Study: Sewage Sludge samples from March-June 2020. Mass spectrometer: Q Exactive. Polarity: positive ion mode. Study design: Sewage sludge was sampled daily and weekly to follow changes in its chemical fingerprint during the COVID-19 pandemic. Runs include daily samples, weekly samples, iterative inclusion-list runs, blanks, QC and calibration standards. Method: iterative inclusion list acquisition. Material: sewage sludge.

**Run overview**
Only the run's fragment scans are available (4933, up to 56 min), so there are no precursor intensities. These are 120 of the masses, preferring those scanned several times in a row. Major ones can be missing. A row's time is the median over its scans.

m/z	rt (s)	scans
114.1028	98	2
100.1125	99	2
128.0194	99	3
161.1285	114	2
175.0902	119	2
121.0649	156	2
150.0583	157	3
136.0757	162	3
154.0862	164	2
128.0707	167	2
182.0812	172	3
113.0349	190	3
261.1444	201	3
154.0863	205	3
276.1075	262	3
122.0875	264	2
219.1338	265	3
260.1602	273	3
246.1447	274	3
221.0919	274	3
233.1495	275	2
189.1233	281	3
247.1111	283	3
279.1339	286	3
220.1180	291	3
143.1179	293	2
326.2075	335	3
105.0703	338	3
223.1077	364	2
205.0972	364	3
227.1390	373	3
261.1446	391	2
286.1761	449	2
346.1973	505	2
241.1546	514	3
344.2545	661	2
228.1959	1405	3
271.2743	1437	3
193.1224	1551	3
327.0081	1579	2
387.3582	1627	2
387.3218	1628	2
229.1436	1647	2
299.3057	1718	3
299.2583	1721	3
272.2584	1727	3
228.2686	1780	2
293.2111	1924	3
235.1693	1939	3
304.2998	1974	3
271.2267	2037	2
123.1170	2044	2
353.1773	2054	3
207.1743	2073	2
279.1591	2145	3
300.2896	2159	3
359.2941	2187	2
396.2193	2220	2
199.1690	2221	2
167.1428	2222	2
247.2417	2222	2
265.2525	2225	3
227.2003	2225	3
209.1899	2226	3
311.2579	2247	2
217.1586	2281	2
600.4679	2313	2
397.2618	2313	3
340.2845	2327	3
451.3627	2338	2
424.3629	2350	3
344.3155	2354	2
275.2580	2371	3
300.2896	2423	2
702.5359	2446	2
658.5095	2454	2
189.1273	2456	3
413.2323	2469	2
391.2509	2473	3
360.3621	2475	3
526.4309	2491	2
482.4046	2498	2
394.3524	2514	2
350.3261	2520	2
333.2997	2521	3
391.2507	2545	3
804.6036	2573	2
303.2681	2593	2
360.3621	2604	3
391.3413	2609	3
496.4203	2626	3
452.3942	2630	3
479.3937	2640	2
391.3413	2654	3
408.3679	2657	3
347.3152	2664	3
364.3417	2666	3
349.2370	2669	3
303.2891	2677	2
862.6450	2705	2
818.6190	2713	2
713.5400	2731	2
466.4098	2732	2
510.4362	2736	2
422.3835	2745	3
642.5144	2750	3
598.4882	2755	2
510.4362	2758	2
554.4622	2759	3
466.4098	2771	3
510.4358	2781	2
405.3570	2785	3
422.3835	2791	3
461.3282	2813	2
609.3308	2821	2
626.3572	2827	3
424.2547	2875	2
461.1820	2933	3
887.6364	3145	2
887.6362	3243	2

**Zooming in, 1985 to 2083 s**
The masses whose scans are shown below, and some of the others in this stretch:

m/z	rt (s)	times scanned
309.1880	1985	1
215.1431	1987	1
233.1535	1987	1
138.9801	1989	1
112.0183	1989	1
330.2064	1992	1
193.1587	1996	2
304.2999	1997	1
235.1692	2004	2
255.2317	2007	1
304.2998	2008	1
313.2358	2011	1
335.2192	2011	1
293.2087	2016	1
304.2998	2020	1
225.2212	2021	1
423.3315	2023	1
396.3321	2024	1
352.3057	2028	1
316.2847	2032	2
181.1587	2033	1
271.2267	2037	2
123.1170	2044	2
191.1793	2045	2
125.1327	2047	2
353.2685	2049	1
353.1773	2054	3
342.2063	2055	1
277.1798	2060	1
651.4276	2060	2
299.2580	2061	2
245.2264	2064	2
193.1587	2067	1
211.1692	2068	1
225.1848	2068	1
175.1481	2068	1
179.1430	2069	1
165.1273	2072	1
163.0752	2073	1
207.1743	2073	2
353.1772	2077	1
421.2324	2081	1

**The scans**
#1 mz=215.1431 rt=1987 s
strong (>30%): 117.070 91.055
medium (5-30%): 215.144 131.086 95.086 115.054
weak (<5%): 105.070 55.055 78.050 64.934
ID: The ion is C15H19O+. (p = 1.00).
Peak formulas, by exact mass:
91.055 = C7H7+ (C8H12O lost)
95.086 = C7H11+ (C8H8O lost)
105.070 = C8H9+ (C7H10O lost)
115.054 = C9H7+ (C6H12O lost)
117.070 = C9H9+ (C6H10O lost)
131.086 = C10H11+ (C5H8O lost)
215.144 = C15H19O+ (precursor)

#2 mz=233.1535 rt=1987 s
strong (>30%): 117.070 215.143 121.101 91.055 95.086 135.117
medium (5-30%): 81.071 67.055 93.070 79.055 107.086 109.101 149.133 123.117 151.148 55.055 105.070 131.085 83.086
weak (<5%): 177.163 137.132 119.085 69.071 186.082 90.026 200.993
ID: The ion is C15H21O2+. (p = 1.00).
Peak formulas, by exact mass:
55.055 = C4H7+ (C11H14O2 lost)
67.055 = C5H7+ (C10H14O2 lost)
79.055 = C6H7+ (C9H14O2 lost)
81.071 = C6H9+ (C9H12O2 lost)
83.086 = C6H11+ (C9H10O2 lost)
91.055 = C7H7+ (C8H14O2 lost)
93.070 = C7H9+ (C8H12O2 lost)
95.086 = C7H11+ (C8H10O2 lost)
105.070 = C8H9+ (C7H12O2 lost)
107.086 = C8H11+ (C7H10O2 lost)
109.101 = C8H13+ (C7H8O2 lost)
117.070 = C9H9+ (C6H12O2 lost)
121.101 = C9H13+ (C6H8O2 lost)
123.117 = C9H15+ (C6H6O2 lost)
131.085 = C10H11+ (C5H10O2 lost)
135.117 = C10H15+ (C5H6O2 lost)
149.133 = C11H17+ (C4H4O2 lost)
151.148 = C11H19+ (C4H2O2 lost)
215.143 = C15H19O+ (H2O lost)

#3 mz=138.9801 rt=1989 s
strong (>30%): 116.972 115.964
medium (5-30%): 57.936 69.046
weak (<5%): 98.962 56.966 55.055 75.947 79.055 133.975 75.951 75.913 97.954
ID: Likely inorganic or metal-containing ion. (p = 0.80)

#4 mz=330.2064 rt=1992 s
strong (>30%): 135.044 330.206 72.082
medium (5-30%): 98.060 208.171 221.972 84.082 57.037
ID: Low-mass fragments fit 98.060 C5H8NO+, 72.082 C4H10N+.

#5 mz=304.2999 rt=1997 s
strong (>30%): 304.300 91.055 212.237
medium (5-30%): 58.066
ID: Benzododecinium, CCCCCCCCCCCC[N+](C)(C)Cc1ccccc1 or a close isomer (C21H38N, [M]+). (p = 0.97). Class: Benzene and substituted derivatives.
Peak formulas, by exact mass:
58.066 = C3H8N+
91.055 = C7H7+
212.237 = C14H30N+ (C7H8 lost)
304.300 = C21H38N+ (precursor)

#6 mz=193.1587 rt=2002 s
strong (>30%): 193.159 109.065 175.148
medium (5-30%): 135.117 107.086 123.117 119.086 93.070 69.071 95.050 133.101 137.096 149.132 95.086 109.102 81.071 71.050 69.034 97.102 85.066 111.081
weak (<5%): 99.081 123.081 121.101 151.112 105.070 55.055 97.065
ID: The ion is C13H21O+. (p = 1.00).
Peak formulas, by exact mass:
55.055 = C4H7+ (C9H14O lost)
69.034 = C4H5O+ (C9H16 lost)
69.071 = C5H9+ (C8H12O lost)
71.050 = C4H7O+ (C9H14 lost)
81.071 = C6H9+ (C7H12O lost)
85.066 = C5H9O+ (C8H12 lost)
93.070 = C7H9+ (C6H12O lost)
95.050 = C6H7O+ (C7H14 lost)
95.086 = C7H11+ (C6H10O lost)
97.065 = C6H9O+ (C7H12 lost)
97.102 = C7H13+ (C6H8O lost)
99.081 = C6H11O+ (C7H10 lost)
105.070 = C8H9+ (C5H12O lost)
107.086 = C8H11+ (C5H10O lost)
109.065 = C7H9O+ (C6H12 lost)
109.102 = C8H13+ (C5H8O lost)
111.081 = C7H11O+ (C6H10 lost)
119.086 = C9H11+ (C4H10O lost)
121.101 = C9H13+ (C4H8O lost)
123.081 = C8H11O+ (C5H10 lost)
123.117 = C9H15+ (C4H6O lost)
133.101 = C10H13+ (C3H8O lost)
135.117 = C10H15+ (C3H6O lost)
137.096 = C9H13O+ (C4H8 lost)
149.132 = C11H17+ (C2H4O lost)
151.112 = C10H15O+ (C3H6 lost)
175.148 = C13H19+ (H2O lost)
193.159 = C13H21O+ (precursor)
Chance of each structure for C13H20O [M+H]+:
39% Ionone, CC(=O)C=CC1C(C)=CCCC1(C)C
10% pseudoionone, CC(=O)C=CC=C(C)CCC=C(C)C
4% 7-methyl-4-propan-2-yl-1,3,3a,4,5,7a-hexahydroinden-2-one, CC1=CCC(C(C)C)C2CC(=O)CC12
47% other

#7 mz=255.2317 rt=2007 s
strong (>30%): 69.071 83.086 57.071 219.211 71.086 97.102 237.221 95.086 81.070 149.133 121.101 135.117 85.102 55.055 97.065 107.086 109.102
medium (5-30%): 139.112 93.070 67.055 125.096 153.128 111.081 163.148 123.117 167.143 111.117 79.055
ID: The ion is C16H31O2+. (p = 1.00). Class: Fatty Acyls.
Peak formulas, by exact mass:
55.055 = C4H7+
57.071 = C4H9+ (C12H22O2 lost)
67.055 = C5H7+ (C11H24O2 lost)
69.071 = C5H9+ (C11H22O2 lost)
71.086 = C5H11+ (C11H20O2 lost)
79.055 = C6H7+
81.070 = C6H9+ (C10H22O2 lost)
83.086 = C6H11+ (C10H20O2 lost)
85.102 = C6H13+ (C10H18O2 lost)
93.070 = C7H9+
95.086 = C7H11+ (C9H20O2 lost)
97.065 = C6H9O+ (C10H22O lost)
97.102 = C7H13+ (C9H18O2 lost)
107.086 = C8H11+
109.102 = C8H13+ (C8H18O2 lost)
111.081 = C7H11O+ (C9H20O lost)
111.117 = C8H15+ (C8H16O2 lost)
121.101 = C9H13+
123.117 = C9H15+ (C7H16O2 lost)
125.096 = C8H13O+ (C8H18O lost)
135.117 = C10H15+
139.112 = C9H15O+ (C7H16O lost)
153.128 = C10H17O+ (C6H14O lost)
167.143 = C11H19O+ (C5H12O lost)
219.211 = C16H27+ (2 H2O lost)
237.221 = C16H29O+ (H2O lost)

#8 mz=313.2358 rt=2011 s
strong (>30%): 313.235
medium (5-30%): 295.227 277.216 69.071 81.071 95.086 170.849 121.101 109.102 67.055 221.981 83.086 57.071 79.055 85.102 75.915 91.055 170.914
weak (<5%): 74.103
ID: Ion formula probably C16H34NaO4+. Another ion of the same compound would help confirm this. (p = 0.68).
Peak formulas, by exact mass:
57.071 = C4H9+
67.055 = C5H7+
69.071 = C5H9+
79.055 = C6H7+
81.071 = C6H9+
83.086 = C6H11+
85.102 = C6H13+
91.055 = C7H7+
95.086 = C7H11+
109.102 = C8H13+
121.101 = C9H13+
313.235 = C16H34NaO4+ (precursor)

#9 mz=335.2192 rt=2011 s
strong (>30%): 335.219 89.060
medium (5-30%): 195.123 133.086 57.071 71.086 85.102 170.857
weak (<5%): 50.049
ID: Ion formula probably C18H32NaO4+. (p = 0.51).
Peak formulas, by exact mass:
57.071 = C4H9+
71.086 = C5H11+
85.102 = C6H13+
335.219 = C18H32NaO4+ (precursor)

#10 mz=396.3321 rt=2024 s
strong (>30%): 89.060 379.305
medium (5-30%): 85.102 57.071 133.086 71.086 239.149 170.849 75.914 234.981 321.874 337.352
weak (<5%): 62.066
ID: [M+NH4]+ of C20H42O6; a weak lead is 2-[2-[2-[2-(2-decoxyethoxy)ethoxy]ethoxy]ethoxy]ethanol, CCCCCCCCCCOCCOCCOCCOCCOCCO or something close to it. (p = 0.52). Class: Organooxygen compounds.
Peak formulas, by exact mass:
57.071 = C4H9+
71.086 = C5H11+
85.102 = C6H13+
89.060 = C4H9O2+
133.086 = C6H13O3+
239.149 = C10H23O6+ (C10H23N lost)
Chance of each structure for C20H42O6 [M+NH4]+:
31% 2-[2-[2-[2-(2-decoxyethoxy)ethoxy]ethoxy]ethoxy]ethanol, CCCCCCCCCCOCCOCCOCCOCCOCCO
6% CCCCC(C)CCCCOCCOCCOCCOCCOCCO
5% CCCCCCC(C)CCOCCOCCOCCOCCOCCO
4% CC(C)CCCCCCCOCCOCCOCCOCCOCCO
4% CCCCCC(C)CCCOCCOCCOCCOCCOCCO
50% other

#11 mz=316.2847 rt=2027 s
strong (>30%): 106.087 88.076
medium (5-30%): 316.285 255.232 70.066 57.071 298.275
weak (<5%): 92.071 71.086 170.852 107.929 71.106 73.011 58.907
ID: Likely N,N-bis(2-hydroxyethyl)tetradecanamide, CCCCCCCCCCCCCC(=O)N(CCO)CCO or a close isomer (C18H37NO3, [M+H]+). (p = 0.72).
Peak formulas, by exact mass:
57.071 = C4H9+
70.066 = C4H8N+
71.086 = C5H11+
88.076 = C4H10NO+
92.071 = C3H10NO2+
106.087 = C4H12NO2+
255.232 = C16H31O2+ (C2H7NO lost)
298.275 = C18H36NO2+ (H2O lost)
316.285 = C18H38NO3+ (precursor)

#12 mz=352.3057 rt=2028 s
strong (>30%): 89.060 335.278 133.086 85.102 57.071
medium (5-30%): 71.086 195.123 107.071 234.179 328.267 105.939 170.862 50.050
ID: [M+NH4]+ of C18H38O5; a weak lead is 2-[2-[2-(2-decoxyethoxy)ethoxy]ethoxy]ethanol, CCCCCCCCCCOCCOCCOCCOCCO or something close to it. (p = 0.60). Class: Organooxygen compounds.
Peak formulas, by exact mass:
57.071 = C4H9+
71.086 = C5H11+
85.102 = C6H13+
107.071 = C4H11O3+
195.123 = C8H19O5+ (C10H23N lost)

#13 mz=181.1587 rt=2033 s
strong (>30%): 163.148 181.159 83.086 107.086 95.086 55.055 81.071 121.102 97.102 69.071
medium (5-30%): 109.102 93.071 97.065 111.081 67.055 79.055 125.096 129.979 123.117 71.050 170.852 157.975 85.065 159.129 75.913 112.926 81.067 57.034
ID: The ion is C12H21O+. (p = 1.00).
Peak formulas, by exact mass:
55.055 = C4H7+ (C8H14O lost)
57.034 = C3H5O+ (C9H16 lost)
67.055 = C5H7+ (C7H14O lost)
69.071 = C5H9+ (C7H12O lost)
71.050 = C4H7O+ (C8H14 lost)
79.055 = C6H7+ (C6H14O lost)
81.071 = C6H9+ (C6H12O lost)
83.086 = C6H11+ (C6H10O lost)
85.065 = C5H9O+ (C7H12 lost)
93.071 = C7H9+ (C5H12O lost)
95.086 = C7H11+ (C5H10O lost)
97.065 = C6H9O+ (C6H12 lost)
97.102 = C7H13+ (C5H8O lost)
107.086 = C8H11+ (C4H10O lost)
109.102 = C8H13+ (C4H8O lost)
111.081 = C7H11O+ (C5H10 lost)
121.102 = C9H13+ (C3H8O lost)
123.117 = C9H15+ (C3H6O lost)
125.096 = C8H13O+ (C4H8 lost)
163.148 = C12H19+ (H2O lost)
181.159 = C12H21O+ (precursor)

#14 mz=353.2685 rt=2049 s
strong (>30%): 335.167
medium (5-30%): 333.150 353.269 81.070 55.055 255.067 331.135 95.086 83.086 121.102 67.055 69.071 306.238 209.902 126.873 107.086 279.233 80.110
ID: Ion formula probably C21H37O4+. The call may need more than this one scan. Much of the strong signal is not assigned to this ion.

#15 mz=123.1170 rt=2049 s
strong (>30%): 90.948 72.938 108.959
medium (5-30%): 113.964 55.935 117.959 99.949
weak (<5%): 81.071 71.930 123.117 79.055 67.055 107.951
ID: Ion formula probably C9H15+. The call may need more than this one scan. Much of the strong signal is not assigned to this ion.

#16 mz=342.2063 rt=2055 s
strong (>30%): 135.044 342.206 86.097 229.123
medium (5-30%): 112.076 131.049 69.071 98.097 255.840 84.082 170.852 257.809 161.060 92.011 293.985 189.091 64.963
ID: The ion is C21H28NO3+. (p = 1.00). Class: Benzodioxoles.
Peak formulas, by exact mass:
69.071 = C5H9+
84.082 = C5H10N+
86.097 = C5H12N+
98.097 = C6H12N+
112.076 = C6H10NO+
131.049 = C9H7O+
135.044 = C8H7O2+
161.060 = C10H9O2+ (C11H19NO lost)
229.123 = C15H17O2+ (C6H11NO lost)
342.206 = C21H28NO3+ (precursor)

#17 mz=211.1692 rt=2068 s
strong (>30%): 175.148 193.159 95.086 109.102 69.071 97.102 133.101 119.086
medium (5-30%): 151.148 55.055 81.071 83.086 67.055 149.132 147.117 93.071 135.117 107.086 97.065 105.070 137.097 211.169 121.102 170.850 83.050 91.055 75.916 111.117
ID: The ion is C13H23O2+. (p = 1.00).
Peak formulas, by exact mass:
55.055 = C4H7+ (C9H16O2 lost)
67.055 = C5H7+ (C8H16O2 lost)
69.071 = C5H9+ (C8H14O2 lost)
81.071 = C6H9+ (C7H14O2 lost)
83.050 = C5H7O+ (C8H16O lost)
83.086 = C6H11+ (C7H12O2 lost)
91.055 = C7H7+
93.071 = C7H9+ (C6H14O2 lost)
95.086 = C7H11+ (C6H12O2 lost)
97.065 = C6H9O+ (C7H14O lost)
97.102 = C7H13+ (C6H10O2 lost)
105.070 = C8H9+
107.086 = C8H11+ (C5H12O2 lost)
109.102 = C8H13+ (C5H10O2 lost)
111.117 = C8H15+ (C5H8O2 lost)
121.102 = C9H13+ (C4H10O2 lost)
133.101 = C10H13+
135.117 = C10H15+ (C3H8O2 lost)
137.097 = C9H13O+ (C4H10O lost)
147.117 = C11H15+
149.132 = C11H17+ (C2H6O2 lost)
151.148 = C11H19+ (C2H4O2 lost)
175.148 = C13H19+ (2 H2O lost)
193.159 = C13H21O+ (H2O lost)
211.169 = C13H23O2+ (precursor)

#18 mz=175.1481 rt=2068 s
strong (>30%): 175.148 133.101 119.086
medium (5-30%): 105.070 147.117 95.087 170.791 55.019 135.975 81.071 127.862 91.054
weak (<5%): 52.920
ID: The ion is C13H19+. (p = 1.00).
Peak formulas, by exact mass:
81.071 = C6H9+ (C7H10 lost)
91.054 = C7H7+ (C6H12 lost)
95.087 = C7H11+ (C6H8 lost)
105.070 = C8H9+ (C5H10 lost)
119.086 = C9H11+ (C4H8 lost)
133.101 = C10H13+ (C3H6 lost)
147.117 = C11H15+ (C2H4 lost)
175.148 = C13H19+ (precursor)
Chance of each structure for C13H20O [M+H-H2O]+:
12% 2,5,5-trimethyl-1,3,6,7-tetrahydronaphthalen-2-ol, CC1(O)CC=C2C(=CCCC2(C)C)C1
3% CC1=CC2=CC(O)CC(C)(C)C2CC1 (in silico)
85% other

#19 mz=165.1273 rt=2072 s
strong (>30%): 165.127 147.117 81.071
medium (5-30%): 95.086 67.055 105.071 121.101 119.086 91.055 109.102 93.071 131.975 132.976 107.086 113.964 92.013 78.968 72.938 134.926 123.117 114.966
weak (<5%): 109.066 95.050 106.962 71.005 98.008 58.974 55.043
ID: The ion is C11H17O+. (p = 1.00). Class: Organooxygen compounds.
Peak formulas, by exact mass:
67.055 = C5H7+ (C6H10O lost)
81.071 = C6H9+ (C5H8O lost)
91.055 = C7H7+ (C4H10O lost)
93.071 = C7H9+ (C4H8O lost)
95.050 = C6H7O+ (C5H10 lost)
95.086 = C7H11+ (C4H6O lost)
105.071 = C8H9+ (C3H8O lost)
107.086 = C8H11+ (C3H6O lost)
109.066 = C7H9O+ (C4H8 lost)
109.102 = C8H13+ (C3H4O lost)
119.086 = C9H11+ (C2H6O lost)
121.101 = C9H13+ (C2H4O lost)
123.117 = C9H15+ (C2H2O lost)
147.117 = C11H15+ (H2O lost)
165.127 = C11H17O+ (precursor)

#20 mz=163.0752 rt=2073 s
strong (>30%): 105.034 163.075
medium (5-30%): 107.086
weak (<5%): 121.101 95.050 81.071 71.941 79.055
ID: The ion is C10H11O2+. (p = 1.00).
Peak formulas, by exact mass:
105.034 = C7H5O+ (C3H6O lost)
107.086 = C8H11+ (C2O2 lost)
163.075 = C10H11O2+ (precursor)
Chance of each structure for C10H10O2 [M+H]+:
38% Allyl benzoate, C=CCOC(=O)c1ccccc1
10% Benzoylacetone, CC(=O)CC(=O)c1ccccc1
6% cyclopropyl benzoate, O=C(OC1CC1)c1ccccc1
46% other

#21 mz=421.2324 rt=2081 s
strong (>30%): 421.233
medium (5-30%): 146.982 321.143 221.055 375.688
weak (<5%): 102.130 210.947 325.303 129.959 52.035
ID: Tentatively Tri(butoxyethyl)phosphate, CCCCOCCOP(=O)(OCCOCCCC)OCCOCCCC (C18H39O7P, [M+Na]+).

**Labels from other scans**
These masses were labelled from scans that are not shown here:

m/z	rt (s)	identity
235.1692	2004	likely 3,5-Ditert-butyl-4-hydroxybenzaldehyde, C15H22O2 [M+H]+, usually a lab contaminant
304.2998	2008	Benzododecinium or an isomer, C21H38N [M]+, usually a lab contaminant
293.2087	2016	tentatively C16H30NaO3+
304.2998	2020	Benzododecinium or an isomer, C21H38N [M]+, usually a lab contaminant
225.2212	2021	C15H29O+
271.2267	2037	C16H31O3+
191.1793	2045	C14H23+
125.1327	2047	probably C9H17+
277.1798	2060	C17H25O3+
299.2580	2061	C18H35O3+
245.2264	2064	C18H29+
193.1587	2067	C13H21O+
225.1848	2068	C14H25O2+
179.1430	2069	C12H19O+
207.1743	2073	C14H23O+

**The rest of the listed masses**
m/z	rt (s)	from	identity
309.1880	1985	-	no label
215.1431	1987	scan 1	C15H19O+
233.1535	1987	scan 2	C15H21O2+
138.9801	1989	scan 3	probably an inorganic or metal-containing ion
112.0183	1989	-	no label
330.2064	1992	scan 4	no label
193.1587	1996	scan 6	C13H21O+
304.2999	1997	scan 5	Benzododecinium or an isomer, C21H38N [M]+, usually a lab contaminant
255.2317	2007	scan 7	C16H31O2+
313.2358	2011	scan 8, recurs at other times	tentatively C16H34NaO4+ (perhaps background, or a peak's tail)
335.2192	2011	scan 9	tentatively C18H32NaO4+
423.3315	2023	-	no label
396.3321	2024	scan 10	tentatively 2-[2-[2-[2-(2-decoxyethoxy)ethoxy]ethoxy]ethoxy]ethanol or an isomer, C20H42O6 [M+NH4]+, usually a lab contaminant
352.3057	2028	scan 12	tentatively 2-[2-[2-(2-decoxyethoxy)ethoxy]ethoxy]ethanol or an isomer, C18H38O5 [M+NH4]+, usually a lab contaminant
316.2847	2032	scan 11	likely N,N-bis(2-hydroxyethyl)tetradecanamide or an isomer, C18H37NO3 [M+H]+, usually a lab contaminant
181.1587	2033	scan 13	C12H21O+
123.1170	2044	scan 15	tentatively C9H15+ (the spectrum may be mixed)
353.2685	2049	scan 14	tentatively C21H37O4+ (the spectrum may be mixed)
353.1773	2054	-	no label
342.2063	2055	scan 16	C21H28NO3+
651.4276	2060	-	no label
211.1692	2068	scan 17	C13H23O2+
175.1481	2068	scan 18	C13H19+
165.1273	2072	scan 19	C11H17O+
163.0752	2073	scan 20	C10H11O2+
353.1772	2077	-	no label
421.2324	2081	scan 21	tentatively Tri(butoxyethyl)phosphate, C18H39O7P [M+Na]+, usually a lab contaminant